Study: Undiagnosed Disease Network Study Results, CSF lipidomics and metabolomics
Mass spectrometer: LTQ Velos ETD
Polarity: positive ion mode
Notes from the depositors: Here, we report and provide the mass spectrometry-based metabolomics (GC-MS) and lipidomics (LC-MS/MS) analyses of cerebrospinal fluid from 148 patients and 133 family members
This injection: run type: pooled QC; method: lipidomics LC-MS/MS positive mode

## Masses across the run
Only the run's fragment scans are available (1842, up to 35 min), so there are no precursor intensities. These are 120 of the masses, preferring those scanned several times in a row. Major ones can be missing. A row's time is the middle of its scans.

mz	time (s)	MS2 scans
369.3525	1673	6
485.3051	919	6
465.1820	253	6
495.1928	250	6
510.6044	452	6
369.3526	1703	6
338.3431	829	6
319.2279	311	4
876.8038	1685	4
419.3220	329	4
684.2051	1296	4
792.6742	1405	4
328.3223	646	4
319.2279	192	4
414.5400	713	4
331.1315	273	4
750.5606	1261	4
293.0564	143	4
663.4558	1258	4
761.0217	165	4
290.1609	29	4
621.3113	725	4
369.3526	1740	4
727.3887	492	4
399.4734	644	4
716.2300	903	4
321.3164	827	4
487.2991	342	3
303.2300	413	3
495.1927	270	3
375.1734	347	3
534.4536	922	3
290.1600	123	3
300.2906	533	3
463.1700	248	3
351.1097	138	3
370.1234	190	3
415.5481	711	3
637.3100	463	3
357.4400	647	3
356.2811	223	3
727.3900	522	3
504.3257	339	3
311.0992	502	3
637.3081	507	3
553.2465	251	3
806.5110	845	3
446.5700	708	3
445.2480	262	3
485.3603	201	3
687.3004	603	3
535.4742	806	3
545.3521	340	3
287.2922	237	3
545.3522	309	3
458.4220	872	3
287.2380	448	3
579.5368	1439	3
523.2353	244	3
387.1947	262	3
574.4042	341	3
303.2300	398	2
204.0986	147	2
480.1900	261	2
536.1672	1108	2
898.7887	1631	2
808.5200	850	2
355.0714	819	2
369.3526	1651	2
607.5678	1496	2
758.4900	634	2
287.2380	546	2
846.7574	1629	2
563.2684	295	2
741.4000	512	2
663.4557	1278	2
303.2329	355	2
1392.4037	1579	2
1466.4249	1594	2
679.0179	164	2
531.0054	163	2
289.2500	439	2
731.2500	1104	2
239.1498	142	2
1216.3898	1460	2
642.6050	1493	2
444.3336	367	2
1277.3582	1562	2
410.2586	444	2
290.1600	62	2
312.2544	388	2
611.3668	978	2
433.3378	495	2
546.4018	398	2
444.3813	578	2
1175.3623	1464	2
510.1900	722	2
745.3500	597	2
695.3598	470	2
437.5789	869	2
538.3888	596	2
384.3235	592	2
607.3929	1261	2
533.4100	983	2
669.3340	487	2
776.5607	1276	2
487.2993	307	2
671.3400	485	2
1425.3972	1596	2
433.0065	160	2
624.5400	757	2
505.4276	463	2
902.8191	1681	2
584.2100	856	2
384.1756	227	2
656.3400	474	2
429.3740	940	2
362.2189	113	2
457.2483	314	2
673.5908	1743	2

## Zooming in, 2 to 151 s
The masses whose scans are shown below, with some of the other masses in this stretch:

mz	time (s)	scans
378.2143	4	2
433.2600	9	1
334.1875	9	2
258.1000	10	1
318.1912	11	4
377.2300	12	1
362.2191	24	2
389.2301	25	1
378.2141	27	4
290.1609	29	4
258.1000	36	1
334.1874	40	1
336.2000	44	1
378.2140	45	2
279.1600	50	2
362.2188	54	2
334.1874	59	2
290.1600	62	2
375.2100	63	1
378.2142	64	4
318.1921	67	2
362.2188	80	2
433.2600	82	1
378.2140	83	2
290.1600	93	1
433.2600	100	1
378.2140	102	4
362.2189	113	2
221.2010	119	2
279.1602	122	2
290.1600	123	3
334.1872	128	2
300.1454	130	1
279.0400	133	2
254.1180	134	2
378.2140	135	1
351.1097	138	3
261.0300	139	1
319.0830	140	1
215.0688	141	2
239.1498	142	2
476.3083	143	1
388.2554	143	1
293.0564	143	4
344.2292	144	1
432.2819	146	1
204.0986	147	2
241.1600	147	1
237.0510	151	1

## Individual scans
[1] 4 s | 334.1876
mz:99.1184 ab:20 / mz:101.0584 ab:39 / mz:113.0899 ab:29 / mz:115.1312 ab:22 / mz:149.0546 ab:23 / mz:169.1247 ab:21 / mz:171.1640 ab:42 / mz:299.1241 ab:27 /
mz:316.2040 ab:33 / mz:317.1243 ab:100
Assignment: No formula scored well. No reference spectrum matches.

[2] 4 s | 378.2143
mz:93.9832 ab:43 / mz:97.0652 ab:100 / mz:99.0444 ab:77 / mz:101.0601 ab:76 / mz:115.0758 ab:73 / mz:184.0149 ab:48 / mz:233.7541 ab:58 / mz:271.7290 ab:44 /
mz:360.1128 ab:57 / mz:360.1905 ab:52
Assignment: Ion formula probably C17H32NO8+. This scan alone may not settle the call.

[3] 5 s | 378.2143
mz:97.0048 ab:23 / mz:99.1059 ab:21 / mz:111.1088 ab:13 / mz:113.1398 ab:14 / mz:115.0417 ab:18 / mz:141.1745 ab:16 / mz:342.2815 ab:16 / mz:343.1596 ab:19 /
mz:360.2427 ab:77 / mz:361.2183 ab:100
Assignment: Ion formula probably C17H32NO8+. This scan alone may not settle the call. Much of the strong signal is not assigned to this ion.

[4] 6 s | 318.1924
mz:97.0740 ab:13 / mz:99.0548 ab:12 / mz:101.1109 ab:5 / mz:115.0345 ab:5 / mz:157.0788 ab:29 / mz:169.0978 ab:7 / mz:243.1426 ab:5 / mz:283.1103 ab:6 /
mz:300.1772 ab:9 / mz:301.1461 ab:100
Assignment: The ion is C15H28NO6+. This scan alone may not settle the call. Much of the strong signal is not assigned to this ion.

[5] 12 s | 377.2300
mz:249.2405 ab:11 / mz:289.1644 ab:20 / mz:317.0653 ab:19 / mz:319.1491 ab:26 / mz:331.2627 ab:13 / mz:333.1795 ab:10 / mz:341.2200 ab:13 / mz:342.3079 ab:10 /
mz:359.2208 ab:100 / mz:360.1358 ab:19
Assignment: Ion formula probably C20H34NaO5+. This scan alone may not settle the call.

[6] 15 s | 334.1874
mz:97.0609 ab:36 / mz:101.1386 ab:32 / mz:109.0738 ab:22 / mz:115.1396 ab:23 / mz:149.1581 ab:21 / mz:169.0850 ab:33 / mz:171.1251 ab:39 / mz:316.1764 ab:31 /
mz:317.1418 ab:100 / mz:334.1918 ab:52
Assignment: Precursor loses H2O to 316.1764. No formula scored well. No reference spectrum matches.

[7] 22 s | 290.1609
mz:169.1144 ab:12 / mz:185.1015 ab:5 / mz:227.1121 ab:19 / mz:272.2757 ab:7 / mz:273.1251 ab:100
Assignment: The ion is C13H24NO6+. This scan alone may not settle the call. Much of the strong signal is not assigned to this ion.

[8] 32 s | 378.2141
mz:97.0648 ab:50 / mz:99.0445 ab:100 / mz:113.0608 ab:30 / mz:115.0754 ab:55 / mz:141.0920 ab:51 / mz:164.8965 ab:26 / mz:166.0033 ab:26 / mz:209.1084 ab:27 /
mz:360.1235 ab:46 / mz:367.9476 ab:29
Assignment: Ion formula probably C17H32NO8+.
Fragment ions: 141.0920: C8H13O2+ | 115.0754: C6H11O2+ | 113.0608: C6H9O2+ | 99.0445: C5H7O2+ | 97.0648: C6H9O+

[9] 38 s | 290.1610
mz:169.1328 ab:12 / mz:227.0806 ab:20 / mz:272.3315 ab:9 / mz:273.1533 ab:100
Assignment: The ion is C13H24NO6+. This scan alone may not settle the call. Much of the strong signal is not assigned to this ion.

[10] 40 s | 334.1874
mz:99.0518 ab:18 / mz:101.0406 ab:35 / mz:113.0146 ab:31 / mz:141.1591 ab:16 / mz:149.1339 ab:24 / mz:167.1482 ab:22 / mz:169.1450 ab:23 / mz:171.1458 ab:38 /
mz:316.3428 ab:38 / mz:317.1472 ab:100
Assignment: Fragments with one fitting formula: 169.1450 C8H17N4+. No formula scored well. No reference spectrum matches.

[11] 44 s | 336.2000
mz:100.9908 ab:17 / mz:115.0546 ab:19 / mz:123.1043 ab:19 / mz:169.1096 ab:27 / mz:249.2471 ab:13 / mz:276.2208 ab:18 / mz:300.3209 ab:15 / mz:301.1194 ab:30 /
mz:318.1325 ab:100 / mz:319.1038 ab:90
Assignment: Fragments with one fitting formula: 115.0546 C9H7+. No formula scored well. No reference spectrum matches.

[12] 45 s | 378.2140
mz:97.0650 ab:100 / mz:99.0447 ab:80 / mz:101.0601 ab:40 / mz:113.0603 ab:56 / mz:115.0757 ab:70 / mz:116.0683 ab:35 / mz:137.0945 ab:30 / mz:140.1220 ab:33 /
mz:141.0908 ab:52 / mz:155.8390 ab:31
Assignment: Ion C17H32NO8+, likely [M+NH4]+ of C17H28O8; structure open. This scan alone may not settle the call.
Fragment ions: 141.0908: C8H13O2+ | 115.0757: C6H11O2+ | 113.0603: C6H9O2+ | 101.0601: C5H9O2+ | 99.0447: C5H7O2+ | 97.0650: C6H9O+
Possible structures for C17H28O8 [M+NH4]+ (probability): C(OCC(COCC1CO1)(COCC1CO1)COCC1CO1)C1CO1, p=0.30 | CCC(=O)OCC(COC(=O)CC)(COC(=O)CC)COC(=O)CC, p=0.04 | none of these, p=0.66

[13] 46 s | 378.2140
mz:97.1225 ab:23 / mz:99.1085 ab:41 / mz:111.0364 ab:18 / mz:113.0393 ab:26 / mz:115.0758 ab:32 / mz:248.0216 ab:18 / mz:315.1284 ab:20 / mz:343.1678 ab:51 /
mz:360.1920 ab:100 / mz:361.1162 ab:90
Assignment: The ion is C17H32NO8+. This scan alone may not settle the call.

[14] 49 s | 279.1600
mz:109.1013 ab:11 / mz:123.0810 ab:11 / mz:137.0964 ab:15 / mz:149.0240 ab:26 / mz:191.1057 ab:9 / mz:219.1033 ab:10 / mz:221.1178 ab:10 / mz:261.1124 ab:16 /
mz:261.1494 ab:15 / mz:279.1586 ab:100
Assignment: Ion C16H23O4+, likely [M+H]+ of C16H22O4; structure open.
Fragment ions: 279.1586: C16H23O4+ (precursor) | 261.1494: C16H21O3+ (loss of H2O) | 221.1178: C13H17O3+ (loss of C3H6O) | 219.1033: C13H15O3+ (loss of C3H8O) | 149.0240: C8H5O3+ | 137.0964: C9H13O+ | 123.0810: C8H11O+ | 109.1013: C8H13+

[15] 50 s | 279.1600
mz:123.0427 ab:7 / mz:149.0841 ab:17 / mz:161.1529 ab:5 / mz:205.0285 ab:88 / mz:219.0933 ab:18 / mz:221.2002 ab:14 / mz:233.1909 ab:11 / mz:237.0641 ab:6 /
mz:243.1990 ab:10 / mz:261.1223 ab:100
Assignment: The ion is C16H23O4+. This scan alone may not settle the call. Much of the strong signal is not assigned to this ion.

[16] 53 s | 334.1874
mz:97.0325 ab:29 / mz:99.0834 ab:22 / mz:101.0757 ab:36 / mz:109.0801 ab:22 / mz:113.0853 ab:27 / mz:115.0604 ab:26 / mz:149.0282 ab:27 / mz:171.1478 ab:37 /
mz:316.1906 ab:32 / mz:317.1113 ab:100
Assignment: No formula scored well. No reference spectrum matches.

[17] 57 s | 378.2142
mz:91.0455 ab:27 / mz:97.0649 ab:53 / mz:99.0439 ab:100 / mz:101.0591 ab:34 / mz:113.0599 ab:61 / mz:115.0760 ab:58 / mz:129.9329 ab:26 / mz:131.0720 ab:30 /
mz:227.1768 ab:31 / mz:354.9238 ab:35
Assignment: Ion C17H32NO8+, likely [M+NH4]+ of C17H28O8; structure open. This scan alone may not settle the call.
Fragment ions: 115.0760: C6H11O2+ | 113.0599: C6H9O2+ | 99.0439: C5H7O2+ | 97.0649: C6H9O+
Possible structures for C17H28O8 [M+NH4]+ (probability): C(OCC(COCC1CO1)(COCC1CO1)COCC1CO1)C1CO1, p=0.34 | CCC(=O)OCC(COC(=O)CC)(COC(=O)CC)COC(=O)CC, p=0.05 | none of these, p=0.61

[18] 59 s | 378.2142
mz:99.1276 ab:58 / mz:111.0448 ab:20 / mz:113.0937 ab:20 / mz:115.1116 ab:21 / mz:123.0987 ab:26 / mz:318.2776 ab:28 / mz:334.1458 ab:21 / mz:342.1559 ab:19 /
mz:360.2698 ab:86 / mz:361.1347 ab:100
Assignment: Ion formula probably C17H32NO8+. This scan alone may not settle the call. Much of the strong signal is not assigned to this ion.

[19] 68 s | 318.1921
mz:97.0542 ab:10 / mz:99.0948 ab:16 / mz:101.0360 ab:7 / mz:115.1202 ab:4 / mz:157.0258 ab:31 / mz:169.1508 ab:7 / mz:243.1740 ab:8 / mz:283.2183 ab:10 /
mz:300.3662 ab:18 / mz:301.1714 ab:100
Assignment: The ion is C15H28NO6+. This scan alone may not settle the call. Much of the strong signal is not assigned to this ion.

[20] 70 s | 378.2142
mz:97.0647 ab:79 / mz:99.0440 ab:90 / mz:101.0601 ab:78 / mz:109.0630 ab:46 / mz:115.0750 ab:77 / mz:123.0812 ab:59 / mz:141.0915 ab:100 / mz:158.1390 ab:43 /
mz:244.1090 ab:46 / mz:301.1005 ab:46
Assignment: Ion formula probably C17H32NO8+. The call may need more than this one scan.
Fragment ions: 141.0915: C8H13O2+ | 123.0812: C8H11O+ | 115.0750: C6H11O2+ | 101.0601: C5H9O2+ | 99.0440: C5H7O2+ | 97.0647: C6H9O+

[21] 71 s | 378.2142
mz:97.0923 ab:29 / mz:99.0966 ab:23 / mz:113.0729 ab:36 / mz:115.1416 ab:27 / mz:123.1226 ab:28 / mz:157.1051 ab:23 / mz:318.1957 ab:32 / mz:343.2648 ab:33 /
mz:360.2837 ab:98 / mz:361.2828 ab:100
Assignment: No formula scored well. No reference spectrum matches.

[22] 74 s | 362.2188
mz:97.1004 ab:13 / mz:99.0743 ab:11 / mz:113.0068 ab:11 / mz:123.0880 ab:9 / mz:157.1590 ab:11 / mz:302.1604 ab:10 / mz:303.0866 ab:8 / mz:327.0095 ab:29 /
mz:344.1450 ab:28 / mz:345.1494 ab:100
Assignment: Ion formula probably C17H32NO7+. This scan alone may not settle the call. Much of the strong signal is not assigned to this ion.

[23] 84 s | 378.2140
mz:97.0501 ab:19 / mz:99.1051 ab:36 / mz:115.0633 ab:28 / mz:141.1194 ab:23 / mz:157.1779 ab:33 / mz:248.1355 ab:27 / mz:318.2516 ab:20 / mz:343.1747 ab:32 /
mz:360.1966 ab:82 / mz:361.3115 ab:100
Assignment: Ion formula probably C17H32NO8+. This scan alone may not settle the call.

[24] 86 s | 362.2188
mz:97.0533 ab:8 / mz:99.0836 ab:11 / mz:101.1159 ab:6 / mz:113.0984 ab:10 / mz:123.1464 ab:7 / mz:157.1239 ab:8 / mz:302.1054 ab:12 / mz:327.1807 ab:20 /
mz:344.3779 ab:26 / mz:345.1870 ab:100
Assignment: The ion is C17H32NO7+. This scan alone may not settle the call.

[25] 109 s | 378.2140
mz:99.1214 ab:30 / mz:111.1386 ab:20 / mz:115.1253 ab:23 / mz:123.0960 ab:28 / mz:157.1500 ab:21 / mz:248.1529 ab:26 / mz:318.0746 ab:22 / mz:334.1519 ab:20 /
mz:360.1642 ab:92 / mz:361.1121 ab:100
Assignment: Ion formula probably C17H32NO8+. This scan alone may not settle the call. Much of the strong signal is not assigned to this ion.

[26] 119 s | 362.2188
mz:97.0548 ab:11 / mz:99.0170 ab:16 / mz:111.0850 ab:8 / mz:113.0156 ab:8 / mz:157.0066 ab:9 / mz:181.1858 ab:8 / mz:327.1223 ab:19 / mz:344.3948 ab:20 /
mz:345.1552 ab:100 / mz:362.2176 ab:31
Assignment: The ion is C17H32NO7+. This scan alone may not settle the call. Much of the strong signal is not assigned to this ion.

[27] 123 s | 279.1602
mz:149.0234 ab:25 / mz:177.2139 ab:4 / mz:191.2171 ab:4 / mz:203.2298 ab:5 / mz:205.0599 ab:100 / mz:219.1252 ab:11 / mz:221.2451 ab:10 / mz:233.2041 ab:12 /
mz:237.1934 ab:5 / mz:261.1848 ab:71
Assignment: Ion formula probably C16H23O4+. Much of the strong signal is not assigned to this ion.

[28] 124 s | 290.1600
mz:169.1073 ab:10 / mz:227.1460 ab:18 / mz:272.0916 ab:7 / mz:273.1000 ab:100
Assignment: The ion is C13H24NO6+. This scan alone may not settle the call. Much of the strong signal is not assigned to this ion.

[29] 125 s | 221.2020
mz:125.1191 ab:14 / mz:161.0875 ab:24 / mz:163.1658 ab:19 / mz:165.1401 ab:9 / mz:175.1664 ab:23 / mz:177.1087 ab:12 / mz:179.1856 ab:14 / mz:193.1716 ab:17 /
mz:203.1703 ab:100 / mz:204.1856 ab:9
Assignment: Precursor loses C2H4 to 193.1716. Fragments with one fitting formula: 165.1401 C10H17N2+. No formula scored well. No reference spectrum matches.

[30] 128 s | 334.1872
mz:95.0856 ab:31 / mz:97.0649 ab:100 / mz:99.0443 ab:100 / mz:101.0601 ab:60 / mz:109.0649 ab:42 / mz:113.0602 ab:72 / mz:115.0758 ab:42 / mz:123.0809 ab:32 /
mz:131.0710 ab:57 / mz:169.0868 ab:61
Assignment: Ion formula probably C15H28NO7+. The call may need more than this one scan.
Fragment ions: 169.0868: C9H13O3+ | 131.0710: C6H11O3+ | 123.0809: C8H11O+ | 115.0758: C6H11O2+ | 113.0602: C6H9O2+ | 109.0649: C7H9O+ | 101.0601: C5H9O2+ | 99.0443: C5H7O2+ | 97.0649: C6H9O+ | 95.0856: C7H11+

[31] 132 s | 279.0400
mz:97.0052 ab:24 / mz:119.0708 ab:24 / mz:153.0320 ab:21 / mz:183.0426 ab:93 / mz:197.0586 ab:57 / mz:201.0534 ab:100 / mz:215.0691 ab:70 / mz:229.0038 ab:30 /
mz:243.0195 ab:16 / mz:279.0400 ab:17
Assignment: Precursor loses 2 H2O to 243.0195. Formula candidates: C6H17O8P2+, score 0.71. If right, neutral C6H16O8P2, [M+H]+. Under C6H17O8P2+: fragment formulas: 243.0195 C6H13O6P2+, 229.0038 C5H11O6P2+, 197.0586 C6H14O5P+, 183.0426 C5H12O5P+, 153.0320 C4H10O4P+, 119.0708 C5H11O3+, 97.0052 CH6O3P+. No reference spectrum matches.

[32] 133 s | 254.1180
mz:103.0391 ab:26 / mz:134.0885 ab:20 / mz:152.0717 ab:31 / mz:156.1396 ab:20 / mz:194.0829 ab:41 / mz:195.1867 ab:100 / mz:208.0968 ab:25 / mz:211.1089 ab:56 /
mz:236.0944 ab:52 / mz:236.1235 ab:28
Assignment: Ion formula probably C16H16NO2+. This scan alone may not settle the call.

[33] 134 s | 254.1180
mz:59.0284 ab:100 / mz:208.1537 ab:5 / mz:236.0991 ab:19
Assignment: Ion formula probably C16H16NO2+. This scan alone may not settle the call. Much of the strong signal is not assigned to this ion.

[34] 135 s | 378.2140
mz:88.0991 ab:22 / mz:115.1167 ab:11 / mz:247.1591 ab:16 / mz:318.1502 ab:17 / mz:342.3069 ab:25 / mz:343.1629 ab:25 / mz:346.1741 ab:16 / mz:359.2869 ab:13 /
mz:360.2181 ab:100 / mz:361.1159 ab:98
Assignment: Ion formula probably C17H32NO8+. This scan alone may not settle the call.

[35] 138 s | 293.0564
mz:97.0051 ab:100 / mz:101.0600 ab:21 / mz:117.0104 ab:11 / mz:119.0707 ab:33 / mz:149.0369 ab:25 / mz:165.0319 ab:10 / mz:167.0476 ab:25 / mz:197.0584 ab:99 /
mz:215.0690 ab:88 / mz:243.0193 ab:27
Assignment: Formula candidates: C7H19O8P2+, score 0.29; C12H15NaO5P+, score 0.09. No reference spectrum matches.

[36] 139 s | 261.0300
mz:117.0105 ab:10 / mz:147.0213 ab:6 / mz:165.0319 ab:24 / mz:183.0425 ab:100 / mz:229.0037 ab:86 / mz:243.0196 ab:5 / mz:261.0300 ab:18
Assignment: Likely metal adduct ion.

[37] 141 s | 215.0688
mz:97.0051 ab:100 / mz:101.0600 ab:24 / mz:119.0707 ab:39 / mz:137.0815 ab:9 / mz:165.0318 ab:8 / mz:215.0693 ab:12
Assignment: Ion formula probably C6H16O6P+. Likely class: Organic phosphonic acids and derivatives.
Fragment ions: 215.0693: C6H16O6P+ (precursor) | 165.0318: C5H10O4P+ | 119.0707: C5H11O3+ (loss of CH5O3P) | 101.0600: C5H9O2+ | 97.0051: CH6O3P+

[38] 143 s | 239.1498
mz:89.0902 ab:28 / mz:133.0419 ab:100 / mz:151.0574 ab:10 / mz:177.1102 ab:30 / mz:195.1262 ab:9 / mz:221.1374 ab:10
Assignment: The ion is C10H23O6+. This scan alone may not settle the call. Much of the strong signal is not assigned to this ion.

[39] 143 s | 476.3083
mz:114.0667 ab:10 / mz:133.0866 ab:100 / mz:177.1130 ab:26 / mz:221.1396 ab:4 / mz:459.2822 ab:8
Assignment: [M+NH4]+ of C20H42O11, probably decaethylene glycol, OCCOCCOCCOCCOCCOCCOCCOCCOCCOCCO.
Fragment ions: 459.2822: C20H43O11+ (loss of NH3) | 221.1396: C10H21O5+ (piece *CCOCCOCCOCCOCCO) | 177.1130: C8H17O4+ (piece *CCOCCOCCOCCO) | 133.0866: C6H13O3+ (piece *CCOCCOCCO)
Possible structures for C20H42O11 [M+NH4]+ (probability): decaethylene glycol, OCCOCCOCCOCCOCCOCCOCCOCCOCCOCCO, p=0.85 | none of these, p=0.15

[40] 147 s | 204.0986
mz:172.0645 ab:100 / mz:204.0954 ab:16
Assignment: The ion is C7H14N3O4+. This scan alone may not settle the call. Much of the strong signal is not assigned to this ion.

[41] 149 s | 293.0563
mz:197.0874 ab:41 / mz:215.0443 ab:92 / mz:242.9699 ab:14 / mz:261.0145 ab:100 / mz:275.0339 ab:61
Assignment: Ion formula probably C7H19O8P2+. Another ion of the same compound would help confirm this. Much of the strong signal is not assigned to this ion.

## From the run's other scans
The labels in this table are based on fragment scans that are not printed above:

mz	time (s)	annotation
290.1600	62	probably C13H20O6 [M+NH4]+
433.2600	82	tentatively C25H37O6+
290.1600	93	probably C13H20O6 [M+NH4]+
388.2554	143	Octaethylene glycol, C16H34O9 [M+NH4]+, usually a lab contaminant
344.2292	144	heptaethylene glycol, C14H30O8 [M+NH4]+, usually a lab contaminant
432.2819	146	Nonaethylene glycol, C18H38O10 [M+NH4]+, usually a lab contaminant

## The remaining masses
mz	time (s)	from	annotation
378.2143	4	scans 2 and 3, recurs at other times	tentatively C17H32NO8+ (perhaps background, or a peak's tail)
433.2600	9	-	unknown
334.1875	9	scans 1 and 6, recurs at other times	unknown (perhaps background, or a peak's tail)
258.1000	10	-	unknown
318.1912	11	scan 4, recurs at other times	probably C15H28NO6+ (the spectrum may be mixed) (perhaps background, or a peak's tail)
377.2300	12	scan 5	tentatively C20H34NaO5+
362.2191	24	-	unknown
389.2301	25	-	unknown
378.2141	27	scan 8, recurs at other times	tentatively C17H32NO8+ (perhaps background, or a peak's tail)
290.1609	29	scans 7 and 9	probably C13H24NO6+ (the spectrum may be mixed)
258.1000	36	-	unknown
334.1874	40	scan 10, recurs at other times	unknown (perhaps background, or a peak's tail)
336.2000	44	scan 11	unknown
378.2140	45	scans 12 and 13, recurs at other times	probably C17H28O8 [M+NH4]+ (perhaps background, or a peak's tail)
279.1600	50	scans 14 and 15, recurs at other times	probably C16H22O4 [M+H]+ (perhaps background, or a peak's tail)
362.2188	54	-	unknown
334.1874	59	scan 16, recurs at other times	unknown (perhaps background, or a peak's tail)
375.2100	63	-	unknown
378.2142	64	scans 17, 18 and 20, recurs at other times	probably C17H28O8 [M+NH4]+ (perhaps background, or a peak's tail)
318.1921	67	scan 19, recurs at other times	probably C15H28NO6+ (the spectrum may be mixed) (perhaps background, or a peak's tail)
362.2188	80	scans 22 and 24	tentatively C17H32NO7+ (the spectrum may be mixed)
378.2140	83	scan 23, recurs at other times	tentatively C17H32NO8+ (perhaps background, or a peak's tail)
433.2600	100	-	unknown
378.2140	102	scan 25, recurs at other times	tentatively C17H32NO8+ (the spectrum may be mixed) (perhaps background, or a peak's tail)
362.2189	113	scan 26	probably C17H32NO7+ (the spectrum may be mixed)
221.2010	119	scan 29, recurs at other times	unknown (perhaps background, or a peak's tail)
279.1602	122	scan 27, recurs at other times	tentatively C16H23O4+ (the spectrum may be mixed) (perhaps background, or a peak's tail)
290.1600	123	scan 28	probably C13H24NO6+ (the spectrum may be mixed)
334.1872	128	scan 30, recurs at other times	tentatively C15H28NO7+ (perhaps background, or a peak's tail)
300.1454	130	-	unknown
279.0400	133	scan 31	unknown
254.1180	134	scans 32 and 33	tentatively C16H16NO2+
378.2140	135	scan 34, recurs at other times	tentatively C17H32NO8+ (perhaps background, or a peak's tail)
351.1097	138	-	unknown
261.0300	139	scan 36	probably a metal adduct ion
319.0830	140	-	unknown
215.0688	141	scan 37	tentatively C6H16O6P+
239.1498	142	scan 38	probably C10H23O6+ (the spectrum may be mixed)
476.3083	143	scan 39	likely decaethylene glycol, C20H42O11 [M+NH4]+, usually a lab contaminant
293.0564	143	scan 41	tentatively C7H19O8P2+ (the spectrum may be mixed)
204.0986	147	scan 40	probably C7H14N3O4+ (the spectrum may be mixed)
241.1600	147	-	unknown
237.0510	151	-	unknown